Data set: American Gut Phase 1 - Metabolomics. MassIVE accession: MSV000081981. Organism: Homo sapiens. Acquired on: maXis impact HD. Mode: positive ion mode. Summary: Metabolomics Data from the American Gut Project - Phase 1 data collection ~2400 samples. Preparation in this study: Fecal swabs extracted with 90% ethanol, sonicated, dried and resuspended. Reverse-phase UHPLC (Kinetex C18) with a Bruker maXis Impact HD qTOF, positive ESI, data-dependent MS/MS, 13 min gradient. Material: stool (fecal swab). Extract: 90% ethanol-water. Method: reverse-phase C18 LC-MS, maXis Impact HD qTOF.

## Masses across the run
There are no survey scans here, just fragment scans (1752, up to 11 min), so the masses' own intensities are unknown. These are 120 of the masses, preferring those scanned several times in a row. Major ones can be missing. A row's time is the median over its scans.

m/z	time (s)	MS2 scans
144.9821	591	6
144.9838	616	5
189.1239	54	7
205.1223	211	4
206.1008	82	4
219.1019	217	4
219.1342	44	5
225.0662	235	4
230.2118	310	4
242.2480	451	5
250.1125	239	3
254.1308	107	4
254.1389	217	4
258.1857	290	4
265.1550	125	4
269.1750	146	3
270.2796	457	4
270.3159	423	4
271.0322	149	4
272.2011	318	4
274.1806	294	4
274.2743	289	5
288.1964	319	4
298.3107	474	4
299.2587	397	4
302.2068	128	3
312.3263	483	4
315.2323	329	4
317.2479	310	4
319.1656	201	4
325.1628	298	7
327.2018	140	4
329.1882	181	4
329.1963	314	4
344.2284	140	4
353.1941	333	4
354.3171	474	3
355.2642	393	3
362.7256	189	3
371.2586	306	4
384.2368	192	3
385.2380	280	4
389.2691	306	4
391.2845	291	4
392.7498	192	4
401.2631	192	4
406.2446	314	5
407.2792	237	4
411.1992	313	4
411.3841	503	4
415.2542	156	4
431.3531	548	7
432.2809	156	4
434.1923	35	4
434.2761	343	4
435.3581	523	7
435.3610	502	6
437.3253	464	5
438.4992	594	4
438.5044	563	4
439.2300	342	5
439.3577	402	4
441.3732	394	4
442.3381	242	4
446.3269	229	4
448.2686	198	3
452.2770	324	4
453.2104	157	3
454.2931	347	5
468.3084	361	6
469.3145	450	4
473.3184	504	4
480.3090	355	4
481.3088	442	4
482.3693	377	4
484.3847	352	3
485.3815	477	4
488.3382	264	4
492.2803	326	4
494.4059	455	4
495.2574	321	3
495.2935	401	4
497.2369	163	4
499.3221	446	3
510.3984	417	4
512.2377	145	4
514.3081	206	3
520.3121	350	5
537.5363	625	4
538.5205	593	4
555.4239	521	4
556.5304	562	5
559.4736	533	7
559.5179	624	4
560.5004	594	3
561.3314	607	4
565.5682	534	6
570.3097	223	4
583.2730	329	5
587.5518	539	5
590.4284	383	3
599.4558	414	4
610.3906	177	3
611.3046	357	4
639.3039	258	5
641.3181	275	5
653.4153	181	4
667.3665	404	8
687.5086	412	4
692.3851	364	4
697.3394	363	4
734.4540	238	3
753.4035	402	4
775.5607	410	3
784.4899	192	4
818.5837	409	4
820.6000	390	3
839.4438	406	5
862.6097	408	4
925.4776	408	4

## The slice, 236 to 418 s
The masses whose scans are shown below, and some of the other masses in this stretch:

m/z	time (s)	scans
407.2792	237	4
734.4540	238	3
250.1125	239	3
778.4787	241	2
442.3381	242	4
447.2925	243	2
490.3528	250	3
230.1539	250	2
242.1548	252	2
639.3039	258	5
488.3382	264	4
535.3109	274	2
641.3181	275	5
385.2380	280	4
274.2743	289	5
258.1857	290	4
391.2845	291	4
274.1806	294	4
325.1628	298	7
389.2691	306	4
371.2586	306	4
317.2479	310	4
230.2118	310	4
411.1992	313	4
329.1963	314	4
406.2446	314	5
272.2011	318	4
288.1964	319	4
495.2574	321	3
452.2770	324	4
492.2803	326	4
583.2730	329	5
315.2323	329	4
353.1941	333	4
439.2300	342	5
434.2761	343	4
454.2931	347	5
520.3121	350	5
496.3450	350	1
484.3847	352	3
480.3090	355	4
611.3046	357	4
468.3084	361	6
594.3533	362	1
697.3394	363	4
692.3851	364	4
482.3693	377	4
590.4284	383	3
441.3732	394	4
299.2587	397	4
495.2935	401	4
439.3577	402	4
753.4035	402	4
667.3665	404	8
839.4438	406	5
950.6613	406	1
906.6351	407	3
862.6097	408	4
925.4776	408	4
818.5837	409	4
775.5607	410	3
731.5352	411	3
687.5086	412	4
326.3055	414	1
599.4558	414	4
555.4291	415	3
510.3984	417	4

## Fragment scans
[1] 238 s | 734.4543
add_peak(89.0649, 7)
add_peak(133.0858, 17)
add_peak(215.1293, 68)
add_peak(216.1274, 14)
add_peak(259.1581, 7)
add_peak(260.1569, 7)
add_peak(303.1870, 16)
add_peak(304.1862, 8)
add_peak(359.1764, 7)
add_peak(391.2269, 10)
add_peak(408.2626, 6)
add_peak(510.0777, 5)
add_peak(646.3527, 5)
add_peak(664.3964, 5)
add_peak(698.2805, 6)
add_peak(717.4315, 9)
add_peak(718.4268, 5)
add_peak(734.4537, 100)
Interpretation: Ion C33H68NO16+, likely [M+NH4]+ of C33H64O16; structure open. A better scan would help confirm this.
Candidates for C33H64O16 [M+NH4]+, with the chance of each: O=C(O)CCCCCCCC(=O)OCCOCCOCCOCCOCCOCCOCCOCCOCCOCCOCCOCCO (in silico) (16%); not listed (84%)
Assigned peaks: 215.1293: C11H19O4+; 259.1581: C16H21NO2+•; 391.2269: C26H31O3+; 717.4315: C33H65O16+ loss of NH3; 718.4268: C32H64NO16+ loss of CH4; 734.4537: precursor

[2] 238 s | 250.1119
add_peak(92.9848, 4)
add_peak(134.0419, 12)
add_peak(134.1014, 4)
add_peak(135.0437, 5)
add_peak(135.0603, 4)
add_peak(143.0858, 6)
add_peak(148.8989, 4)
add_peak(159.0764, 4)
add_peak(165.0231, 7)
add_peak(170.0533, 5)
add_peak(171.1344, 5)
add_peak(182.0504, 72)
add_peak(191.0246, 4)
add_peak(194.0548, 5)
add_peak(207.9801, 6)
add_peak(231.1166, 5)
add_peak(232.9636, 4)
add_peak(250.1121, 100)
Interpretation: Ion formula probably C11H16N5S+.
Candidates for C11H15N5S [M+H]+, with the chance of each: N-(3-methylbut-2-enyl)-2-methylsulfanyl-7H-purin-6-amine, CSc1nc(NCC=C(C)C)c2[nH]cnc2n1 (34%); not listed (66%)
Assigned peaks: 165.0231: C6H5N4S+ loss of C5H11N; 182.0504: C6H8N5S+ loss of C5H8; 250.1121: precursor

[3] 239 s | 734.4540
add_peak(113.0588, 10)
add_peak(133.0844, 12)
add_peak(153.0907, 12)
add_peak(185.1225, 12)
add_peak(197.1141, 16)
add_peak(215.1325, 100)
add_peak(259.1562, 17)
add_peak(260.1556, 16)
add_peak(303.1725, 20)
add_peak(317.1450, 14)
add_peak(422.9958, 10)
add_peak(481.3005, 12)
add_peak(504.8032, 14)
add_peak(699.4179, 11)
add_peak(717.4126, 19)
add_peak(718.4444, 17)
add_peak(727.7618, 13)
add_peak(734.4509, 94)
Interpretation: Composition C33H68NO16+; not identified further. A better scan would help confirm this.

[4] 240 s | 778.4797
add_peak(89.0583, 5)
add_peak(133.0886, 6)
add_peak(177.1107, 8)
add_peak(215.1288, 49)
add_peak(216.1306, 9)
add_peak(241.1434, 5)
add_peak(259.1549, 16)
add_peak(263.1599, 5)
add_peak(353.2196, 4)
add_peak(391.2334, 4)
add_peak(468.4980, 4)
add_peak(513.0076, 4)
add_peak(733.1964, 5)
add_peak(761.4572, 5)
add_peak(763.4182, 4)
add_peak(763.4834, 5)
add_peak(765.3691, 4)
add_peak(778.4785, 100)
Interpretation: Ion C35H72NO17+, likely [M+NH4]+ of C35H68O17; structure open. A better scan would help confirm this.
Candidates for C35H68O17 [M+NH4]+, with the chance of each: O=C(O)CCCCCCCC(=O)OCCOCCOCCOCCOCCOCCOCCOCCOCCOCCOCCOCCOCCO (in silico) (16%); not listed (84%)
Assigned peaks: 215.1288: C11H19O4+; 241.1434: C13H21O4+; 259.1549: C13H23O5+; 391.2334: C19H35O8+; 761.4572: C35H69O17+ loss of NH3; 778.4785: precursor

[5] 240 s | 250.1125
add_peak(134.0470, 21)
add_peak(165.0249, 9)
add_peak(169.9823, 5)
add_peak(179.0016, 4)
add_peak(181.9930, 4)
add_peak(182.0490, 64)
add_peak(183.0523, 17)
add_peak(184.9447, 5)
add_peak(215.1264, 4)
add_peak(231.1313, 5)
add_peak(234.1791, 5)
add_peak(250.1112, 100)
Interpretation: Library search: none. Formula: undetermined.

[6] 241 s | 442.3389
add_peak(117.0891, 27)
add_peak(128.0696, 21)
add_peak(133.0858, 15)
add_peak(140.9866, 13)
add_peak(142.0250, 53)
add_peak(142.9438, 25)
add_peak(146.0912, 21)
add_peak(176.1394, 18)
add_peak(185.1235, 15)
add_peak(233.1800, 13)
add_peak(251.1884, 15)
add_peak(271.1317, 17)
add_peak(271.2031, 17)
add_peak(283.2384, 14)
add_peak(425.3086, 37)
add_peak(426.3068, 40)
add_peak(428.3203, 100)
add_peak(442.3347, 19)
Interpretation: Ion formula probably C21H48NO8+. A better scan would help confirm this.

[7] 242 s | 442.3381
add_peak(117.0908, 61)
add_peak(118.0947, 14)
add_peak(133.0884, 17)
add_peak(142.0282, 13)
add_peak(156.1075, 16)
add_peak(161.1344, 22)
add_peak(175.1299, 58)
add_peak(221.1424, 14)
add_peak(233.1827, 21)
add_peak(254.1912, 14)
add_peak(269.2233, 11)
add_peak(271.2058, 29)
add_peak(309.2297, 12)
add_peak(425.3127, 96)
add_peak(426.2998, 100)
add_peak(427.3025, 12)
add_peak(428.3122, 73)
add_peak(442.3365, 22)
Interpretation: Ion formula probably C21H48NO8+. A better scan would help confirm this. Much of the strong signal is not assigned to this ion.

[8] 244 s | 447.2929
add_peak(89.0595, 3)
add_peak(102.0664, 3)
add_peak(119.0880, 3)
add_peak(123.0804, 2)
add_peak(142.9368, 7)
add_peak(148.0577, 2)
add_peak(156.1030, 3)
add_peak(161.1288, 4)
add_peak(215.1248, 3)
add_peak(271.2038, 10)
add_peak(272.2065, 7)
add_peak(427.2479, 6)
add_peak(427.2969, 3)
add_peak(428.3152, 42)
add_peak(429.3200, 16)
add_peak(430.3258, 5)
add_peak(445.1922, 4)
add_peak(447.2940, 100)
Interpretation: Ion formula probably C21H44NaO8+. This ion alone may not settle the call.

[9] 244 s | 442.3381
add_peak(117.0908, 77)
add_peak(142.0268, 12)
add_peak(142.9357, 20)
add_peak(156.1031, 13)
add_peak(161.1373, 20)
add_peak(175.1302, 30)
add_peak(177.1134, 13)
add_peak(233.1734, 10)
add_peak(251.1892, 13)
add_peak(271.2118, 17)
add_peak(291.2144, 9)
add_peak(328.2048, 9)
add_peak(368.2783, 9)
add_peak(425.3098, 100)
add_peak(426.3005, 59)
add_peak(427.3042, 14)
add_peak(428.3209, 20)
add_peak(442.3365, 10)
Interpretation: Tentatively PPG (7), CC(O)COC(C)COC(C)COC(C)COC(C)COC(C)COC(C)CO (C21H44O8, [M+NH4]+).
Candidates for C21H44O8 [M+NH4]+, with the chance of each: PPG (7), CC(O)COC(C)COC(C)COC(C)COC(C)COC(C)COC(C)CO (52%); not listed (48%)
Assigned peaks: 117.0908: C6H13O2+; 142.0268: C6H6O4+•; 156.1031: C8H14NO2+; 177.1134: C8H17O4+; 425.3098: C21H45O8+ loss of NH3; 442.3365: precursor

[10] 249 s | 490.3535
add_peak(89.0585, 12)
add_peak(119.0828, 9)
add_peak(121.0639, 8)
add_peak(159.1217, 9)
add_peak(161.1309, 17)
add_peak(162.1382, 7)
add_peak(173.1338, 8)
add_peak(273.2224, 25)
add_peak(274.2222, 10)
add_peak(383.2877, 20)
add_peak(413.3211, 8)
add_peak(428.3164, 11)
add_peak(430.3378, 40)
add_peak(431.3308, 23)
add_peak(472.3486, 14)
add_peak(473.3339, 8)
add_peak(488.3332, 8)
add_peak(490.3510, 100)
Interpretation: Ion formula probably C29H48NO5+.

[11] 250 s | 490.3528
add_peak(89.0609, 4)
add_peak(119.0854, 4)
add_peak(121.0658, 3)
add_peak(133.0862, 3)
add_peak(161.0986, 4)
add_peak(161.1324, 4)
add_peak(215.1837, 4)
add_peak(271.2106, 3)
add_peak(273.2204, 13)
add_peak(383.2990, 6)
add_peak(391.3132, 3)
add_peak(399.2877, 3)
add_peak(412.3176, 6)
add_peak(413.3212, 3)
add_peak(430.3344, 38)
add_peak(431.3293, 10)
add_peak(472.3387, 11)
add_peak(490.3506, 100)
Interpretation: Composition C29H48NO5+; not identified further. A better scan would help confirm this.
Candidates for C29H47NO5 [M+H]+, with the chance of each: CC(=O)OC1CC2C3CCC4C(=O)C(O)CCC4(C)C3CCC2(C)C1C(C)C1NCC(C)CC1O (11%); not listed (89%)
Assigned peaks: 119.0854: C9H11+; 121.0658: C8H9O+; 161.1324: C12H17+; 273.2204: C19H29O+; 399.2877: C26H39O3+ loss of C3H9NO2; 430.3344: C27H44NO3+ loss of C2H4O2; 490.3506: precursor

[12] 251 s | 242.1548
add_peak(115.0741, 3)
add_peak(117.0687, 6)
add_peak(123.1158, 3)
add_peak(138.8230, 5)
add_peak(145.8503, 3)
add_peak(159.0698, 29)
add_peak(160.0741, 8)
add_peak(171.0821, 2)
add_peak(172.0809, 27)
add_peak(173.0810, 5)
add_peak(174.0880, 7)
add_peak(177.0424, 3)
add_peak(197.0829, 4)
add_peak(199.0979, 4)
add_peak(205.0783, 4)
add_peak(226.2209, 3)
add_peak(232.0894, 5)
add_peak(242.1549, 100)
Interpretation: Ion formula probably C16H20NO+.

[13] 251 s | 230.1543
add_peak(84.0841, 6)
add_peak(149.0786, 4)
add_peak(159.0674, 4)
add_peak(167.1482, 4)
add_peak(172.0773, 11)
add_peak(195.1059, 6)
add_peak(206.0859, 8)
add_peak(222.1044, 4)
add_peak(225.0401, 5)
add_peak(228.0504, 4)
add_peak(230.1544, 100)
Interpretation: Composition C15H20NO+; not identified further. A better scan would help confirm this.

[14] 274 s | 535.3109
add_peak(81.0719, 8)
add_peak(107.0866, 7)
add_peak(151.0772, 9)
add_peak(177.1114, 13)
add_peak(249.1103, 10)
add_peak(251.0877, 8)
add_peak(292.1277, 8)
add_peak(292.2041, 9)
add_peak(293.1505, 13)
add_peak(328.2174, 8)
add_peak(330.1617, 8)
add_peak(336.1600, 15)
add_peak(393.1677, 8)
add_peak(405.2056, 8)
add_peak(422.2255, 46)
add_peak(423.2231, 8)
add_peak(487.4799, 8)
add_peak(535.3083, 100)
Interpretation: Ion formula probably C24H48NaO11+. This ion alone may not settle the call.

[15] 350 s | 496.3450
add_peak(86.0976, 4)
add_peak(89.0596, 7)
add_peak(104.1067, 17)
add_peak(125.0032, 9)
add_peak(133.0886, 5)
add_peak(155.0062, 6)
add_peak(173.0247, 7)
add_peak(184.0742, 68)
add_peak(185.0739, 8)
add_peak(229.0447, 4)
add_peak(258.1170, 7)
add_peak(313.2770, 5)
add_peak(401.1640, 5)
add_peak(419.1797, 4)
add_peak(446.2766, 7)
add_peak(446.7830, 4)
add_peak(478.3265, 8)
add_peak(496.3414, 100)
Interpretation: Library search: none. Formula: undetermined. Fragments with one fitting formula: 104.1067 C5H14NO+, 89.0596 C4H9O2+. Commonly read as 104.1067 (choline), though other structures fit.

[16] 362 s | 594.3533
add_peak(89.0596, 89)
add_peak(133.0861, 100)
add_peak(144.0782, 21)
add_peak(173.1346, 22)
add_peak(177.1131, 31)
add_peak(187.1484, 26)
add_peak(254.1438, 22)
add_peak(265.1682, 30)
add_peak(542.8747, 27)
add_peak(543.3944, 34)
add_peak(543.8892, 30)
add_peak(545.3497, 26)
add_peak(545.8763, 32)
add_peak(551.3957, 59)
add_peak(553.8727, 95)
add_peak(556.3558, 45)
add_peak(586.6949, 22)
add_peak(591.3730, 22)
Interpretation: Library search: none. Formula: undetermined. Fragments with one fitting formula: 89.0596 C4H9O2+. Commonly read as 89.0596 (polyethylene glycol unit), though other structures fit.

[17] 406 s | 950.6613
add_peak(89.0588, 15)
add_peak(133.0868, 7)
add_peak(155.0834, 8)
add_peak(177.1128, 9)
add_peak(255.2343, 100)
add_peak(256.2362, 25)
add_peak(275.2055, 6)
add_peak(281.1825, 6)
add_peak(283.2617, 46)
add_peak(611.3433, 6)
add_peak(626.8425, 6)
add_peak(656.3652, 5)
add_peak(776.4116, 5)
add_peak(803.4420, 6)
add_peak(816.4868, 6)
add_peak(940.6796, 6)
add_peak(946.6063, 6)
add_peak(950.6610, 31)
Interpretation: Composition C46H96NO18+; not identified further. A better scan would help confirm this.

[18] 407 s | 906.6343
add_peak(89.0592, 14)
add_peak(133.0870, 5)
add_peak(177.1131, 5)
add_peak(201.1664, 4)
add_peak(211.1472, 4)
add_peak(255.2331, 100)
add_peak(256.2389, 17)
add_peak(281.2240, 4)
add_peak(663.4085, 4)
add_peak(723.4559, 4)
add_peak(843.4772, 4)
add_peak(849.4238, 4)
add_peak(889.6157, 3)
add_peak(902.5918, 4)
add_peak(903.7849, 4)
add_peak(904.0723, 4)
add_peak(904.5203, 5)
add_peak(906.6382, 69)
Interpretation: [M+NH4]+ of C44H88O17; probably CCCCCCCCCCCCCC(=O)OCCOCCOCCOCCOCCOCCOCCOCCOCCOCCOCCOCCOCCOCCOCCO or a near isomer. Likely class: Fatty Acyls.
Assigned peaks: 89.0592: C4H9O2+; 177.1131: C8H17O4+; 255.2331: C16H31O2+; 906.6382: precursor

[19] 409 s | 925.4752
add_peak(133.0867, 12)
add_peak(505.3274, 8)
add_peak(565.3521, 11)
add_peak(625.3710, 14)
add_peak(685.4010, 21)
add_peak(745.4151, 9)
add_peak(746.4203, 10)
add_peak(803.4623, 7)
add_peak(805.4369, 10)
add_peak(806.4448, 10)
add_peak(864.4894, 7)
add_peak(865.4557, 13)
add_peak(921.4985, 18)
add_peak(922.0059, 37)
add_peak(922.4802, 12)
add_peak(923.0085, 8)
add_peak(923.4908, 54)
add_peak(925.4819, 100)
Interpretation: Ion formula probably C45H74NaO18+. A better scan would help confirm this.

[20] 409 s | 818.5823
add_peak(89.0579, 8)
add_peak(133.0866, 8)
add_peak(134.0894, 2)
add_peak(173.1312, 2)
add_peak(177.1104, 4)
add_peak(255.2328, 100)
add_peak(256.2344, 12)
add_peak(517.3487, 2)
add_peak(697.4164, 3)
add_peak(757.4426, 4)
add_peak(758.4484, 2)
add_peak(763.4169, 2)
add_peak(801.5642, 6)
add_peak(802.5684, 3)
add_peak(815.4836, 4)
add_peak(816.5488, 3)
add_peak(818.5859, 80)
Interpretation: Tentatively CCCCCCCCCCCCCC(=O)OCCOCCOCCOCCOCCOCCOCCOCCOCCOCCOCCOCCOCCO or a related isomer (C40H80O15, [M+NH4]+). A better scan would help confirm this.
Assigned peaks: 255.2328: C16H31O2+; 818.5859: precursor

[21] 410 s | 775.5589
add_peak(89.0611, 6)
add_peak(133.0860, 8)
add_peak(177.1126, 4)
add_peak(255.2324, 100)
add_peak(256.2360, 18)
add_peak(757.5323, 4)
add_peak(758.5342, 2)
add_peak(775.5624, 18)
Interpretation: Ion formula probably C39H81O14+. What was isolated is the M+2 isotope of that ion.

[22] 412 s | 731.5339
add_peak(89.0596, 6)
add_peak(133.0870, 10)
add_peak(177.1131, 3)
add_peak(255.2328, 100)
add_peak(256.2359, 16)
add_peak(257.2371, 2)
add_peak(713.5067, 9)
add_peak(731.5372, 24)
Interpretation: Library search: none. Formula: undetermined. Fragments with one fitting formula: 89.0596 C4H9O2+.

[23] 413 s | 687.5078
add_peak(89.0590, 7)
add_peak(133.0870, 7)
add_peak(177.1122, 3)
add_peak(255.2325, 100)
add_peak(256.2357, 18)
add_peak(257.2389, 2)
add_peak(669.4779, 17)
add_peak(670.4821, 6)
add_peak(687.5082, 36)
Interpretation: Ion formula probably C35H73O12+. What was isolated is the M+2 isotope of that ion.

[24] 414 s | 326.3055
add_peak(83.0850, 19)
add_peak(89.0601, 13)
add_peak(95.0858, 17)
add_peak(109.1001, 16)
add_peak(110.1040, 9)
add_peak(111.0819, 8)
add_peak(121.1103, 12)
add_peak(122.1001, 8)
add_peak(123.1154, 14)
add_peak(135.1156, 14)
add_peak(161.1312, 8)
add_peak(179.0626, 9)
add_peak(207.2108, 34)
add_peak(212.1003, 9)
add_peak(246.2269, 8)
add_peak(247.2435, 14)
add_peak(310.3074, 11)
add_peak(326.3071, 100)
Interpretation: Composition C20H40NO2+; not identified further.

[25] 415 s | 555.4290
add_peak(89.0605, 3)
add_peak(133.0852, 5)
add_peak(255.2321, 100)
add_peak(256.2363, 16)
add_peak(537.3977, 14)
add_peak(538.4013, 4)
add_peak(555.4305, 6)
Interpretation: Ion formula probably C29H61O9+. What was isolated is the M+2 isotope of that ion.

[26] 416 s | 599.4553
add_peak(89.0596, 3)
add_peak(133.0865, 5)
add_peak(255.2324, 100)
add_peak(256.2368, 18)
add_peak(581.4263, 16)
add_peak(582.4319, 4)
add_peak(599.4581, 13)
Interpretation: Ion formula probably C40H59N2O2+. This spectrum alone may not be enough to confirm it.
Assigned peaks: 255.2324: C16H31O2+; 581.4263: C40H55NO2+•; 599.4581: precursor

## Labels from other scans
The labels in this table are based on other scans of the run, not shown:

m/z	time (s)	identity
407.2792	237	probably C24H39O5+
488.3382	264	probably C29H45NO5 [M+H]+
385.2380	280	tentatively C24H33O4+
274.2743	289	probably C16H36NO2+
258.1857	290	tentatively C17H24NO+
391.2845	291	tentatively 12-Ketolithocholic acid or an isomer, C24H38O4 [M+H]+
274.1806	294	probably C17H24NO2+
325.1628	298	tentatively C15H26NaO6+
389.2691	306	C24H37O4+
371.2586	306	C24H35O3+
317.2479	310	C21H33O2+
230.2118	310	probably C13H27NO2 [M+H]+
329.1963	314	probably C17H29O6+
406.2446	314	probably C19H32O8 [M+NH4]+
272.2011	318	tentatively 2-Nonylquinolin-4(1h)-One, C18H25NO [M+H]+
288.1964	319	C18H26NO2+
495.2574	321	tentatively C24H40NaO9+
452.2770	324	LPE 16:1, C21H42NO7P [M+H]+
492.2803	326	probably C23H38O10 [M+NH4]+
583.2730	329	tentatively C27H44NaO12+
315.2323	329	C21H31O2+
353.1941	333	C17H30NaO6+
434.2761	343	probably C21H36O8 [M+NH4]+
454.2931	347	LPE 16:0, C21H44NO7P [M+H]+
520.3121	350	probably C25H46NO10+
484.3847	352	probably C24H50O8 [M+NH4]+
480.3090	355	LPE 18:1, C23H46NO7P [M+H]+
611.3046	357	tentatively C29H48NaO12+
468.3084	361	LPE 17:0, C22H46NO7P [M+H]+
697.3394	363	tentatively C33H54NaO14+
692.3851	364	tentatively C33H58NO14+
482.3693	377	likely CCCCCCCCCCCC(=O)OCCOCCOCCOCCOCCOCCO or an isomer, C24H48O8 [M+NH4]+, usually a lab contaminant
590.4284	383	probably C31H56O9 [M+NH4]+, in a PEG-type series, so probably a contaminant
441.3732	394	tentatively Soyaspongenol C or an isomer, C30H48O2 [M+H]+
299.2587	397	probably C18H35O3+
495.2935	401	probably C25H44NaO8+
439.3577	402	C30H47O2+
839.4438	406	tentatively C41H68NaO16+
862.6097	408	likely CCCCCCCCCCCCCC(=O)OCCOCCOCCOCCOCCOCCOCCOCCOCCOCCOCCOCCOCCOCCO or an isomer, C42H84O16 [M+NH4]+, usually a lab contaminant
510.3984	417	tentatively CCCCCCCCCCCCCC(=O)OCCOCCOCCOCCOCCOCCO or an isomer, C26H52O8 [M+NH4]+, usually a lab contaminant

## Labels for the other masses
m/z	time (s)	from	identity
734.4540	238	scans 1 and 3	probably C33H64O16 [M+NH4]+
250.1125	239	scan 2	tentatively C11H16N5S+
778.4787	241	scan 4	probably C35H68O17 [M+NH4]+
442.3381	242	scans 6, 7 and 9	tentatively PPG (7), C21H44O8 [M+NH4]+, usually a lab contaminant
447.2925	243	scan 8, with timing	probably [M+Na]+ of the molecule that gives 442.3381 (tentatively PPG (7)), usually a lab contaminant
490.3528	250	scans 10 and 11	tentatively C29H48NO5+
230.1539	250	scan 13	probably C15H20NO+
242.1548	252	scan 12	tentatively C16H20NO+
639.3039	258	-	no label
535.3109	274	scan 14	tentatively C24H48NaO11+
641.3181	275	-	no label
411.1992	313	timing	probably [M+Na]+ of the molecule that gives 406.2446 (C19H32O8)
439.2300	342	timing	probably [M+Na]+ of the molecule that gives 434.2761 (C21H36O8)
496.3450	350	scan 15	no label
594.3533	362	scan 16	no label
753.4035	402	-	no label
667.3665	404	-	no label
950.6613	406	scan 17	probably C46H96NO18+
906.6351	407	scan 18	likely CCCCCCCCCCCCCC(=O)OCCOCCOCCOCCOCCOCCOCCOCCOCCOCCOCCOCCOCCOCCOCCO or an isomer, C44H88O17 [M+NH4]+, usually a lab contaminant
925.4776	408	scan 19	tentatively C45H74NaO18+
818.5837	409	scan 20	tentatively CCCCCCCCCCCCCC(=O)OCCOCCOCCOCCOCCOCCOCCOCCOCCOCCOCCOCCOCCO or an isomer, C40H80O15 [M+NH4]+, usually a lab contaminant
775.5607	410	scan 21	perhaps an isotope peak of C39H81O14+
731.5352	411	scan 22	no label
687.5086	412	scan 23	perhaps an isotope peak of C35H73O12+
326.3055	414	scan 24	probably C20H40NO2+
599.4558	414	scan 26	tentatively C40H59N2O2+
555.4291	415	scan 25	perhaps an isotope peak of C29H61O9+

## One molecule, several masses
- At 242 s, 2 masses probably come from one molecule, tentatively PPG (7) (C21H44O8), usually a lab contaminant: 442.3381 [M+NH4]+ and 447.2925 [M+Na]+.
- At 314 s, 2 masses probably come from one molecule, C19H32O8: 406.2446 [M+NH4]+ and 411.1992 [M+Na]+.
- At 343 s, 2 masses probably come from one molecule, C21H36O8: 434.2761 [M+NH4]+ and 439.2300 [M+Na]+.